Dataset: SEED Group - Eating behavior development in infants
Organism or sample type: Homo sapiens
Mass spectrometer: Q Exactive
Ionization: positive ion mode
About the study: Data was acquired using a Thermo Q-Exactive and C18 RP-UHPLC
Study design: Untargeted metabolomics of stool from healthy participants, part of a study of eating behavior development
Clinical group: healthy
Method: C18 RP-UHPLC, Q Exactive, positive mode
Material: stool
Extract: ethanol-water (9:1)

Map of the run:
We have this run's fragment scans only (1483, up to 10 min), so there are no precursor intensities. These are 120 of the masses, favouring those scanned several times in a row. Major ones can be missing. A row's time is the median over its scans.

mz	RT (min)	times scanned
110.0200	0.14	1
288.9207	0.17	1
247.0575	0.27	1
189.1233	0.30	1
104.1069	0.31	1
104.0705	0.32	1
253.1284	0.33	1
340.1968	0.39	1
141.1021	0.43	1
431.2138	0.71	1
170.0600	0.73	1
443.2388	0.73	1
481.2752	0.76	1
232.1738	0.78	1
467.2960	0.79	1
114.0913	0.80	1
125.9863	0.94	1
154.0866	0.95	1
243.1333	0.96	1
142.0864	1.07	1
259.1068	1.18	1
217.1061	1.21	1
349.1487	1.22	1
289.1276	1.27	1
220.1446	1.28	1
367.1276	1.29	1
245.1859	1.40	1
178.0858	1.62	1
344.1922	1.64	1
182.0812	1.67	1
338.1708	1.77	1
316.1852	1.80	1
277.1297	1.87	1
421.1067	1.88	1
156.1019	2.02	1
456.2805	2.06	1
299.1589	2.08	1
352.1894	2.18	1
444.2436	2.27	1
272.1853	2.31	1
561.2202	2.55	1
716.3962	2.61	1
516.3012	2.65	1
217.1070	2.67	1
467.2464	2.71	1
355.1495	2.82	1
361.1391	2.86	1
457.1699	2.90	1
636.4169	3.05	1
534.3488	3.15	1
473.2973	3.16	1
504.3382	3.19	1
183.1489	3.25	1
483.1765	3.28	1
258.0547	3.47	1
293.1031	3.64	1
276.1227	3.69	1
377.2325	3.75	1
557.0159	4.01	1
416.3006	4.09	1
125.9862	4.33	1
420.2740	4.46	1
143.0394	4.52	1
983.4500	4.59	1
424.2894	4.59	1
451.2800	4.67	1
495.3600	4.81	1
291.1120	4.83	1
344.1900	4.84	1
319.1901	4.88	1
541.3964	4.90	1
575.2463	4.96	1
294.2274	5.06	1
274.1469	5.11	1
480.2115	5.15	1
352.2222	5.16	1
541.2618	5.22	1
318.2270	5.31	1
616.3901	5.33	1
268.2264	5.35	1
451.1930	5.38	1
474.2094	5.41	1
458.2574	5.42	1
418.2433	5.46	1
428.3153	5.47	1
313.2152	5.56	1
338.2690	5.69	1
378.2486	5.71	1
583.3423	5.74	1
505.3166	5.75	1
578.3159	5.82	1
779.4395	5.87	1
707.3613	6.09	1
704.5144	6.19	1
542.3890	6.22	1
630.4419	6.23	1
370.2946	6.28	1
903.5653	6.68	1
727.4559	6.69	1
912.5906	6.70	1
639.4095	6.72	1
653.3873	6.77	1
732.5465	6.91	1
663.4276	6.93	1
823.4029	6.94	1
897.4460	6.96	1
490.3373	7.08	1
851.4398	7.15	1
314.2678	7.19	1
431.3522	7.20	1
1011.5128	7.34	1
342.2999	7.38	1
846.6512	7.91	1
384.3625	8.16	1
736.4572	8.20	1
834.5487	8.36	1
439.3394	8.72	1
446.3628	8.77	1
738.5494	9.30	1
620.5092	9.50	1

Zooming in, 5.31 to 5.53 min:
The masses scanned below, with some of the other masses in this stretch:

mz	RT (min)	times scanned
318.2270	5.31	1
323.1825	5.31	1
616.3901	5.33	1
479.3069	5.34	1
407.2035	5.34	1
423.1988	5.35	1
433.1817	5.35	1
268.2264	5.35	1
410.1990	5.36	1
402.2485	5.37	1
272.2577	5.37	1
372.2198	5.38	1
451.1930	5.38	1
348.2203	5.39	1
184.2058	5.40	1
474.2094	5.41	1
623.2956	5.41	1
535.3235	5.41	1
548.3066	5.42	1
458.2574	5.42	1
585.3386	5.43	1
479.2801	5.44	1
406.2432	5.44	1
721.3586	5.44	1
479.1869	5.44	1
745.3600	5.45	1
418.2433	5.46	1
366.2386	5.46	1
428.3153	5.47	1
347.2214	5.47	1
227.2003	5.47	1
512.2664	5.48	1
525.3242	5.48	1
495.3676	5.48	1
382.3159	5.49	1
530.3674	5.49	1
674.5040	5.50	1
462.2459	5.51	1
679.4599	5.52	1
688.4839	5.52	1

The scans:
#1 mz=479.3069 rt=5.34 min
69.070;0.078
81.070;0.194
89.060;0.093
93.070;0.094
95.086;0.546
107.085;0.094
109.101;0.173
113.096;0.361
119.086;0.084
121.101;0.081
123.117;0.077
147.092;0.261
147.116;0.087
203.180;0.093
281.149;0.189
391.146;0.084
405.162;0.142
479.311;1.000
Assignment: Low-mass fragments fit 147.116 C11H15+, 147.092 C9H11N2+, 123.117 C9H15+, 121.101 C9H13+, 119.086 C9H11+, 109.101 C8H13+, 107.085 C8H11+, 95.086 C7H11+, 93.070 C7H9+, 89.060 C4H9O2+, 81.070 C6H9+, 69.070 C5H9+. Possible markers: 89.060 (polyethylene glycol unit). Candidate ion formulas, none certain: C21H43N4O8+ 0.10.

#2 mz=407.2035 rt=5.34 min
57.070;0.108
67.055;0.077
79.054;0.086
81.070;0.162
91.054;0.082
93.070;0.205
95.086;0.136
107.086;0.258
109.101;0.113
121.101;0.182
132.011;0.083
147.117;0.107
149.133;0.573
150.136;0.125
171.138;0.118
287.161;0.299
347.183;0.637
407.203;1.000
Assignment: C20H32NaO7+; most likely C20H32O7 as [M+Na]+. No structure assigned. (p = 0.97).
Fragment ions:
m/z 57.070 C4H9+
m/z 67.055 C5H7+
m/z 79.054 C6H7+
m/z 81.070 C6H9+
m/z 91.054 C7H7+
m/z 93.070 C7H9+
m/z 95.086 C7H11+
m/z 107.086 C8H11+
m/z 109.101 C8H13+
m/z 121.101 C9H13+
m/z 147.117 C11H15+
m/z 149.133 C11H17+
m/z 171.138 C10H19O2+
m/z 287.161 C16H24NaO3+ (C4H8O4 lost)
m/z 347.183 C18H28NaO5+ (C2H4O2 lost)
m/z 407.203 C20H32NaO7+ (precursor)

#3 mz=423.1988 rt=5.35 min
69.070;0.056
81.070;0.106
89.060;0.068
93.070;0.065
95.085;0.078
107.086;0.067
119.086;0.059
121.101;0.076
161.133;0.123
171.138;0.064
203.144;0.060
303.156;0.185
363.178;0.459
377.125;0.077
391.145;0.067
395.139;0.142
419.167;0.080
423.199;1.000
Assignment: C20H32NaO8+; most likely C20H32O8 as [M+Na]+. No structure assigned. (p = 0.96).
Fragment ions:
m/z 69.070 C5H9+
m/z 81.070 C6H9+
m/z 89.060 C4H9O2+
m/z 93.070 C7H9+
m/z 95.085 C7H11+
m/z 107.086 C8H11+
m/z 119.086 C9H11+
m/z 121.101 C9H13+
m/z 161.133 C12H17+
m/z 171.138 C10H19O2+
m/z 203.144 C14H19O+
m/z 303.156 C16H24NaO4+ (C4H8O4 lost)
m/z 363.178 C18H28NaO6+ (C2H4O2 lost)
m/z 423.199 C20H32NaO8+ (precursor)

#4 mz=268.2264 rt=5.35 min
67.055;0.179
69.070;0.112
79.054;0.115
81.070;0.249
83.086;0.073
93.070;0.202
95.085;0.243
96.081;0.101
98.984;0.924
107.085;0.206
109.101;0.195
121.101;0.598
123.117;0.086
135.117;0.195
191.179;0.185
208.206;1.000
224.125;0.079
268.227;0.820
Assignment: The ion is C16H30NO2+. (p = 0.99).
Fragment ions:
m/z 67.055 C5H7+
m/z 69.070 C5H9+ (C11H21NO2 lost)
m/z 79.054 C6H7+ (C10H23NO2 lost)
m/z 81.070 C6H9+ (C10H21NO2 lost)
m/z 83.086 C6H11+ (C10H19NO2 lost)
m/z 93.070 C7H9+ (C9H21NO2 lost)
m/z 95.085 C7H11+ (C9H19NO2 lost)
m/z 96.081 C6H10N+ (C10H20O2 lost)
m/z 107.085 C8H11+ (C8H19NO2 lost)
m/z 109.101 C8H13+ (C8H17NO2 lost)
m/z 121.101 C9H13+ (C7H17NO2 lost)
m/z 123.117 C9H15+ (C7H15NO2 lost)
m/z 135.117 C10H15+ (C6H15NO2 lost)
m/z 191.179 C14H23+ (C2H7NO2 lost)
m/z 208.206 C14H26N+ (C2H4O2 lost)
m/z 268.227 C16H30NO2+ (precursor)

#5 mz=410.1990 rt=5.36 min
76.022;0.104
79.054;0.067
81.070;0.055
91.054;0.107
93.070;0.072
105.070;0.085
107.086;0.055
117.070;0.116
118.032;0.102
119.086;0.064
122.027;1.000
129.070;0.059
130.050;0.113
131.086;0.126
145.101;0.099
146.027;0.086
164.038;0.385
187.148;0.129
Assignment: C21H32NO5S+; most likely C21H31NO5S as [M+H]+. No structure assigned. (p = 0.78).
Fragment ions:
m/z 76.022 C2H6NS+
m/z 79.054 C6H7+
m/z 81.070 C6H9+
m/z 91.054 C7H7+
m/z 93.070 C7H9+
m/z 105.070 C8H9+
m/z 107.086 C8H11+
m/z 117.070 C9H9+
m/z 118.032 C4H8NOS+
m/z 119.086 C9H11+
m/z 122.027 C3H8NO2S+
m/z 129.070 C10H9+
m/z 130.050 C5H8NO3+
m/z 131.086 C10H11+
m/z 145.101 C11H13+
m/z 146.027 C5H8NO2S+
m/z 164.038 C5H10NO3S+
m/z 187.148 C14H19+
Candidates for C21H31NO5S [M+H]+, with the chance of each:
0.20 CCCCCC=CC=CC=CC=CC(CC(=O)O)SCC(NC(C)=O)C(=O)O (in silico)
0.80 not listed

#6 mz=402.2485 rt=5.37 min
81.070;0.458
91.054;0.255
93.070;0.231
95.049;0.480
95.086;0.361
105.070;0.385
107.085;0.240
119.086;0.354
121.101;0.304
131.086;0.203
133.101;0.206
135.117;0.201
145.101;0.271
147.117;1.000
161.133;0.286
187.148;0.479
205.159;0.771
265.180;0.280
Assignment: Elutes with scan 2, and together they fit one molecule, C20H32O7, as [M+Na]+ there and [M+NH4]+ here. The ion is then C20H36NO7+.
Fragment ions:
m/z 81.070 C6H9+
m/z 91.054 C7H7+
m/z 93.070 C7H9+
m/z 95.049 C6H7O+
m/z 95.086 C7H11+
m/z 105.070 C8H9+
m/z 107.085 C8H11+
m/z 119.086 C9H11+
m/z 121.101 C9H13+
m/z 131.086 C10H11+
m/z 135.117 C10H15+
m/z 145.101 C11H13+
m/z 147.117 C11H15+
m/z 161.133 C12H17+
m/z 187.148 C14H19+
m/z 205.159 C14H21O+ (C6H15NO6 lost)
m/z 265.180 C16H25O3+ (C4H11NO4 lost)

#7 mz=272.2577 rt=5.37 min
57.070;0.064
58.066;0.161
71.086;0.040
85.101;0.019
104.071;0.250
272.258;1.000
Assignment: [M+H]+ of C16H33NO2; probably 2-(Dodecyldimethylammonio)acetate, CCCCCCCCCCCC[N+](C)(C)CC(=O)[O-] or a near isomer. (p = 0.82). Class: Carboxylic acids and derivatives.
Fragment ions:
m/z 57.070 C4H9+
m/z 58.066 C3H8N+
m/z 71.086 C5H11+
m/z 85.101 C6H13+ (C10H21NO2 lost)
m/z 104.071 C4H10NO2+ (C12H24 lost)
m/z 272.258 C16H34NO2+ (precursor)

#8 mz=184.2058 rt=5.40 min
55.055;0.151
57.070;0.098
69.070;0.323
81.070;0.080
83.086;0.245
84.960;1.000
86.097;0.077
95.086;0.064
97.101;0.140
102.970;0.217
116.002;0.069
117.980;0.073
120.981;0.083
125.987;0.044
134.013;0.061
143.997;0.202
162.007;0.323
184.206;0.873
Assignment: The ion is C12H26N+. Some main peaks are unassigned, so the spectrum may be mixed.

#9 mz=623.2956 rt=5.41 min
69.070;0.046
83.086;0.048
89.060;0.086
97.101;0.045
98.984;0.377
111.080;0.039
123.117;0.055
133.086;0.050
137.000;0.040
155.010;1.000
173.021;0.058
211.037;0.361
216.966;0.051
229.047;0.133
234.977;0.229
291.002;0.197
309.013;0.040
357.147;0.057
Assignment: Low-mass fragments fit 123.117 C9H15+, 89.060 C4H9O2+.

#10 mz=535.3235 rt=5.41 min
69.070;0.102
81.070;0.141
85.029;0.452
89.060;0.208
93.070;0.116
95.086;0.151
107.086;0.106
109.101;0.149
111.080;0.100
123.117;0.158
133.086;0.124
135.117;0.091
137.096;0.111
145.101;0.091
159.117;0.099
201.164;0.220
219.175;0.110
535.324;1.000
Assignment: Low-mass fragments fit 159.117 C12H15+, 145.101 C11H13+, 137.096 C9H13O+, 135.117 C10H15+, 123.117 C9H15+, 109.101 C8H13+, 107.086 C8H11+, 95.086 C7H11+, 93.070 C7H9+, 89.060 C4H9O2+, 85.029 C4H5O2+, 81.070 C6H9+, 69.070 C5H9+. Possible markers: 89.060 (polyethylene glycol unit). Candidate ion formulas, none certain: C25H47N2O10+ 0.25.

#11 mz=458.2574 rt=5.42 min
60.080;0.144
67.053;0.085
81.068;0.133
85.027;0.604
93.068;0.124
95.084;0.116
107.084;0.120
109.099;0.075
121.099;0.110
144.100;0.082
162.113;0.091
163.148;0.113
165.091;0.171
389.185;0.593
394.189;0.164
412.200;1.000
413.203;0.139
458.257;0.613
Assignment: Low-mass fragments fit 163.148 C12H19+, 162.113 C7H16NO3+, 60.080 C3H10N+.

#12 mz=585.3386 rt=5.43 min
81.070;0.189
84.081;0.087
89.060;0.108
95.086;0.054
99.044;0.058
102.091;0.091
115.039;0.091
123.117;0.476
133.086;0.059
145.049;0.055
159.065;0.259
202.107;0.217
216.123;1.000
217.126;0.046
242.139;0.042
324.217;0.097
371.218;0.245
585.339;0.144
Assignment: Ion formula probably C29H49N2O10+. (p = 0.58).
Fragment ions:
m/z 81.070 C6H9+
m/z 84.081 C5H10N+
m/z 89.060 C4H9O2+
m/z 95.086 C7H11+
m/z 99.044 C5H7O2+
m/z 102.091 C5H12NO+
m/z 115.039 C5H7O3+
m/z 123.117 C9H15+
m/z 145.049 C6H9O4+
m/z 159.065 C7H11O4+
m/z 202.107 C9H16NO4+
m/z 216.123 C10H18NO4+
m/z 242.139 C12H20NO4+
m/z 324.217 C18H30NO4+
m/z 371.218 C18H31N2O6+
m/z 585.339 C29H49N2O10+ (precursor)

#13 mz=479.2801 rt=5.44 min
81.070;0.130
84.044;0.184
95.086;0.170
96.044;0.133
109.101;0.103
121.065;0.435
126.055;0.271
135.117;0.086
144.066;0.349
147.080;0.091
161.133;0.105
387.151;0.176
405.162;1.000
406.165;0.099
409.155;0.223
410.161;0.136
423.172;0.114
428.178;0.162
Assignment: Low-mass fragments fit 161.133 C12H17+, 144.066 C6H10NO3+, 135.117 C10H15+, 126.055 C6H8NO2+, 121.065 C8H9O+, 109.101 C8H13+, 95.086 C7H11+, 84.044 C4H6NO+, 81.070 C6H9+. Possible markers: 84.044 (glutamate or glutamine fragment).

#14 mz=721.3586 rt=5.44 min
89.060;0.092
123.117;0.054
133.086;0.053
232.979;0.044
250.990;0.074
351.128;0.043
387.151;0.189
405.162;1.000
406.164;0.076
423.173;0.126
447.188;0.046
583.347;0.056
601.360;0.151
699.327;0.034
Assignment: Low-mass fragments fit 123.117 C9H15+, 89.060 C4H9O2+.

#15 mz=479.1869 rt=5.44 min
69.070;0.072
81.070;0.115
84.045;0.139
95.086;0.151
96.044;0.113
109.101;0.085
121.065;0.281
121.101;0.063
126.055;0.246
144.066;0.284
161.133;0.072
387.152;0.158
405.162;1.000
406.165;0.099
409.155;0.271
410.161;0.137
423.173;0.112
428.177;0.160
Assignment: Low-mass fragments fit 161.133 C12H17+, 144.066 C6H10NO3+, 121.101 C9H13+, 109.101 C8H13+, 95.086 C7H11+, 84.045 C4H6NO+, 81.070 C6H9+, 69.070 C5H9+.

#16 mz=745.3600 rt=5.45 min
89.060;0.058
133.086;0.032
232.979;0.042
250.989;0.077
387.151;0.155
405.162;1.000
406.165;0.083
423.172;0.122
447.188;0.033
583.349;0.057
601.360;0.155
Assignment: Ion formula probably C36H57O16+. This scan alone may not settle the call. (p = 0.84).
Fragment ions:
m/z 89.060 C4H9O2+
m/z 387.151 C14H27O12+
m/z 423.172 C14H31O14+
m/z 583.349 C31H51O10+ (C5H6O6 lost)
m/z 601.360 C31H53O11+ (C5H4O5 lost)

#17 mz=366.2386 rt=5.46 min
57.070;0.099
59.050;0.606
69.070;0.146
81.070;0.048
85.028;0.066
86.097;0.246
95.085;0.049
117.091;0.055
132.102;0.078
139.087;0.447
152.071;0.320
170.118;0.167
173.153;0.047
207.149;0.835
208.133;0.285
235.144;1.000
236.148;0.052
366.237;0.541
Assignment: Ion formula probably C19H32N3O4+. (p = 0.61).
Fragment ions:
m/z 57.070 C4H9+
m/z 59.050 C3H7O+
m/z 69.070 C5H9+
m/z 81.070 C6H9+
m/z 85.028 C4H5O2+
m/z 86.097 C5H12N+
m/z 95.085 C7H11+
m/z 117.091 C6H13O2+
m/z 132.102 C6H14NO2+
m/z 139.087 C7H11N2O+
m/z 152.071 C8H10NO2+
m/z 170.118 C9H16NO2+ (C10H16N2O2 lost)
m/z 173.153 C10H21O2+ (C9H11N3O2 lost)
m/z 207.149 C12H19N2O+ (C7H13NO3 lost)
m/z 208.133 C12H18NO2+ (C7H14N2O2 lost)
m/z 235.144 C13H19N2O2+ (C6H13NO2 lost)
m/z 366.237 C19H32N3O4+ (precursor)
Candidates for C19H31N3O4 [M+H]+, with the chance of each:
0.08 CC(C)CC1NC(=O)CCCCC2CCNC(=O)C2CC(C=O)NC1=O
0.03 CC(C)CC1NC(=O)CCCCCC2CNC(=O)C2CC(C=O)NC1=O
0.89 not listed

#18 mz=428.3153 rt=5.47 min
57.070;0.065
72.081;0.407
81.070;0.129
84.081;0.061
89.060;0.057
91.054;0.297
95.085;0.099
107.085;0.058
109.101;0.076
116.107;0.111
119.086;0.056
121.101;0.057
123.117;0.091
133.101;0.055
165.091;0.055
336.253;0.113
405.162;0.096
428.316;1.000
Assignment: The ion is C27H42NO3+. (p = 1.00).
Fragment ions:
m/z 57.070 C4H9+
m/z 72.081 C4H10N+
m/z 81.070 C6H9+
m/z 84.081 C5H10N+
m/z 91.054 C7H7+
m/z 95.085 C7H11+
m/z 107.085 C8H11+
m/z 109.101 C8H13+
m/z 116.107 C6H14NO+
m/z 119.086 C9H11+
m/z 121.101 C9H13+
m/z 123.117 C9H15+
m/z 165.091 C10H13O2+
m/z 336.253 C20H34NO3+ (C7H8 lost)
m/z 428.316 C27H42NO3+ (precursor)

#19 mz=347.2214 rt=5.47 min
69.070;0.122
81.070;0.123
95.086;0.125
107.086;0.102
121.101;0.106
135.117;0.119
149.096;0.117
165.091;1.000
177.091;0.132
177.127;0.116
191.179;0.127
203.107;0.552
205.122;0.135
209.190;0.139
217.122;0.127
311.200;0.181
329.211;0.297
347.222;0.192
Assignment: C21H31O4+; most likely C21H30O4 as [M+H]+. No structure assigned. (p = 0.94).
Fragment ions:
m/z 69.070 C5H9+
m/z 81.070 C6H9+
m/z 95.086 C7H11+
m/z 107.086 C8H11+
m/z 121.101 C9H13+
m/z 135.117 C10H15+
m/z 149.096 C10H13O+ (C11H18O3 lost)
m/z 165.091 C10H13O2+ (C11H18O2 lost)
m/z 177.091 C11H13O2+ (C10H18O2 lost)
m/z 177.127 C12H17O+ (C9H14O3 lost)
m/z 191.179 C14H23+ (C7H8O4 lost)
m/z 203.107 C13H15O2+ (C8H16O2 lost)
m/z 205.122 C13H17O2+ (C8H14O2 lost)
m/z 209.190 C14H25O+ (C7H6O3 lost)
m/z 217.122 C14H17O2+ (C7H14O2 lost)
m/z 311.200 C21H27O2+ (2 H2O lost)
m/z 329.211 C21H29O3+ (H2O lost)
m/z 347.222 C21H31O4+ (precursor)
Candidates for C21H30O4 [M+H]+, with the chance of each:
0.13 Cc1c(C)c2c(c(C)c1O)C=CC(C)(CCCC(C)CCC(=O)O)O2 (in silico)
0.87 not listed

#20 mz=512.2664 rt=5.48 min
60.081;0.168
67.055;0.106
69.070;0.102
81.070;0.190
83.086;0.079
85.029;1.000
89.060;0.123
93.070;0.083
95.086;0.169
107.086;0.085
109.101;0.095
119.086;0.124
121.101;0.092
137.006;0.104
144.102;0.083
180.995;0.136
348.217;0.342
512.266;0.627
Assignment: Ion formula probably C26H42NO7S+. This spectrum alone may not be enough to confirm it. (p = 0.57).
Fragment ions:
m/z 60.081 C3H10N+
m/z 67.055 C5H7+
m/z 69.070 C5H9+
m/z 81.070 C6H9+
m/z 83.086 C6H11+
m/z 85.029 C4H5O2+
m/z 93.070 C7H9+
m/z 95.086 C7H11+
m/z 107.086 C8H11+
m/z 109.101 C8H13+
m/z 119.086 C9H11+
m/z 121.101 C9H13+
m/z 137.006 C7H5OS+
m/z 144.102 C7H14NO2+
m/z 180.995 C8H5O3S+
m/z 348.217 C20H30NO4+ (C6H12O3S lost)
m/z 512.266 C26H42NO7S+ (precursor)

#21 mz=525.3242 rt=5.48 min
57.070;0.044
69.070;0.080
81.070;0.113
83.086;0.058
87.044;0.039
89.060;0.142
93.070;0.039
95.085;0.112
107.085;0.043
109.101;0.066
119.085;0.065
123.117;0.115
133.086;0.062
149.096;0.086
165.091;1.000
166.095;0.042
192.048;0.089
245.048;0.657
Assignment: Low-mass fragments fit 149.096 C10H13O+, 123.117 C9H15+, 119.085 C9H11+, 109.101 C8H13+, 95.085 C7H11+, 89.060 C4H9O2+, 83.086 C6H11+, 81.070 C6H9+, 69.070 C5H9+. Candidate ion formulas, none certain: C29H49O6S+ 0.39.

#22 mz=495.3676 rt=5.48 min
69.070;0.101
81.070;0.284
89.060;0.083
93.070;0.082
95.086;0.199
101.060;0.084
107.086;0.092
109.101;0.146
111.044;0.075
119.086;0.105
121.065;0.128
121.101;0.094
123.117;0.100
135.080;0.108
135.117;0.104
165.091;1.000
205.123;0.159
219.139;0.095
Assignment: C29H51O6+; most likely C29H50O6 as [M+H]+. No structure assigned. (p = 0.90). Class: Prenol lipids.
Fragment ions:
m/z 69.070 C5H9+
m/z 81.070 C6H9+
m/z 93.070 C7H9+
m/z 95.086 C7H11+
m/z 101.060 C5H9O2+
m/z 107.086 C8H11+
m/z 109.101 C8H13+
m/z 111.044 C6H7O2+
m/z 119.086 C9H11+
m/z 121.065 C8H9O+
m/z 121.101 C9H13+
m/z 123.117 C9H15+
m/z 135.080 C9H11O+
m/z 135.117 C10H15+
m/z 165.091 C10H13O2+
m/z 205.123 C13H17O2+
m/z 219.139 C14H19O2+

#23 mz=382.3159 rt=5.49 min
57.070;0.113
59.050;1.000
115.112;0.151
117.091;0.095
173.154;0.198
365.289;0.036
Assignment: C19H44NO6+; most likely C19H40O6 as [M+NH4]+. No structure assigned. (p = 0.98). Class: Organooxygen compounds.
Fragment ions:
m/z 57.070 C4H9+
m/z 59.050 C3H7O+
m/z 115.112 C7H15O+
m/z 117.091 C6H13O2+
m/z 173.154 C10H21O2+
Candidates for C19H40O6 [M+NH4]+, with the chance of each:
0.21 5,8,11,14-tetramethyl-4,7,10,13,16-pentaoxaicosan-2-ol, CCCCOCC(C)OCC(C)OCC(C)OCC(C)OCC(C)O
0.10 CCCCOC(C)COC(C)COC(C)COC(C)COC(C)CO
0.06 CC(C)COC(C)COC(C)COC(C)COC(C)COC(C)CO
0.63 not listed

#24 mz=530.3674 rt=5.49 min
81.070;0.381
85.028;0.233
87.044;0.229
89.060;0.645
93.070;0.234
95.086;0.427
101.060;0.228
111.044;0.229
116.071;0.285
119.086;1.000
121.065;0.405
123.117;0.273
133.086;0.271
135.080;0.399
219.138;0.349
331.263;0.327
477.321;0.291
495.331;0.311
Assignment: Ion formula probably C28H52NO8+. This ion alone may not settle the call. (p = 0.69).
Fragment ions:
m/z 81.070 C6H9+
m/z 85.028 C4H5O2+
m/z 87.044 C4H7O2+
m/z 93.070 C7H9+
m/z 95.086 C7H11+
m/z 101.060 C5H9O2+
m/z 111.044 C6H7O2+
m/z 119.086 C9H11+
m/z 121.065 C8H9O+
m/z 123.117 C9H15+
m/z 135.080 C9H11O+
m/z 219.138 C14H19O2+
m/z 477.321 C28H45O6+ (2 H2O + NH3 lost)
m/z 495.331 C28H47O7+ (H2O + NH3 lost)

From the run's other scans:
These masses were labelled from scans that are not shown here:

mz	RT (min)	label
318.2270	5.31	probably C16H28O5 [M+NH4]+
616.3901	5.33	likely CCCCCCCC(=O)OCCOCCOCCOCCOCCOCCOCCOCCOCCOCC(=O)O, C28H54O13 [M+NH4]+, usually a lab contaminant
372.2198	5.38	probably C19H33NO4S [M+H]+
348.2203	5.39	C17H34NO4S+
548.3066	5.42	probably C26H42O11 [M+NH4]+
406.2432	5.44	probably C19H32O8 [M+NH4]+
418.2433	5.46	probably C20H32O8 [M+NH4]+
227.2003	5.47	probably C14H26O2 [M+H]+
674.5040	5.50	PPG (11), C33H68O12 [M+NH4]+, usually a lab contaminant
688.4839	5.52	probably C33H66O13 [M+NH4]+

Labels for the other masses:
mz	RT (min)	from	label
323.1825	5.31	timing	probably [M+Na]+ of the molecule that gives 318.2270 (C16H28O5)
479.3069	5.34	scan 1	unassigned
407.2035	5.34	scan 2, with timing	probably [M+Na]+ of the molecule that gives 402.2485 (C20H32O7)
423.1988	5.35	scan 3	probably C20H32O8 [M+Na]+
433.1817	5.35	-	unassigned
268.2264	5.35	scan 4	C16H30NO2+
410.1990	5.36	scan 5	probably C21H31NO5S [M+H]+
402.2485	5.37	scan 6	probably C20H32O7 [M+NH4]+
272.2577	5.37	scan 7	likely 2-(Dodecyldimethylammonio)acetate or an isomer, C16H33NO2 [M+H]+, usually a lab contaminant
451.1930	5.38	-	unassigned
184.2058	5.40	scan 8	probably C12H26N+ (the spectrum may be mixed)
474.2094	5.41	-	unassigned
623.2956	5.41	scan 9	unassigned
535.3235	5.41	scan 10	unassigned
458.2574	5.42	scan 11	unassigned
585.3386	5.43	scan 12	tentatively C29H49N2O10+
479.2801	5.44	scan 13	unassigned
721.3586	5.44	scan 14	unassigned
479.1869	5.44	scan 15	unassigned
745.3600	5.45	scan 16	tentatively C36H57O16+
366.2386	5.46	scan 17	tentatively C19H32N3O4+
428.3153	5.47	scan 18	C27H42NO3+
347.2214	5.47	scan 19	probably C21H30O4 [M+H]+
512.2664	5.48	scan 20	tentatively C26H42NO7S+
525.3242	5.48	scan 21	unassigned
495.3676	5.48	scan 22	probably C29H50O6 [M+H]+
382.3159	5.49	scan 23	probably C19H40O6 [M+NH4]+
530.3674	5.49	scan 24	tentatively C28H52NO8+
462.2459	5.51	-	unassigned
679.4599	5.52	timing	probably [M+Na]+ of the molecule that gives 674.5040 (PPG (11)), usually a lab contaminant

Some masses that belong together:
- At 5.31 min, 2 masses probably come from one molecule, C16H28O5: 318.2270 [M+NH4]+ and 323.1825 [M+Na]+.
- At 5.37 min, 2 masses probably come from one molecule, C20H32O7: 402.2485 [M+NH4]+ and 407.2035 [M+Na]+.
- At 5.50 min, 2 masses probably come from one molecule, PPG (11) (C33H68O12), usually a lab contaminant: 674.5040 [M+NH4]+ and 679.4599 [M+Na]+.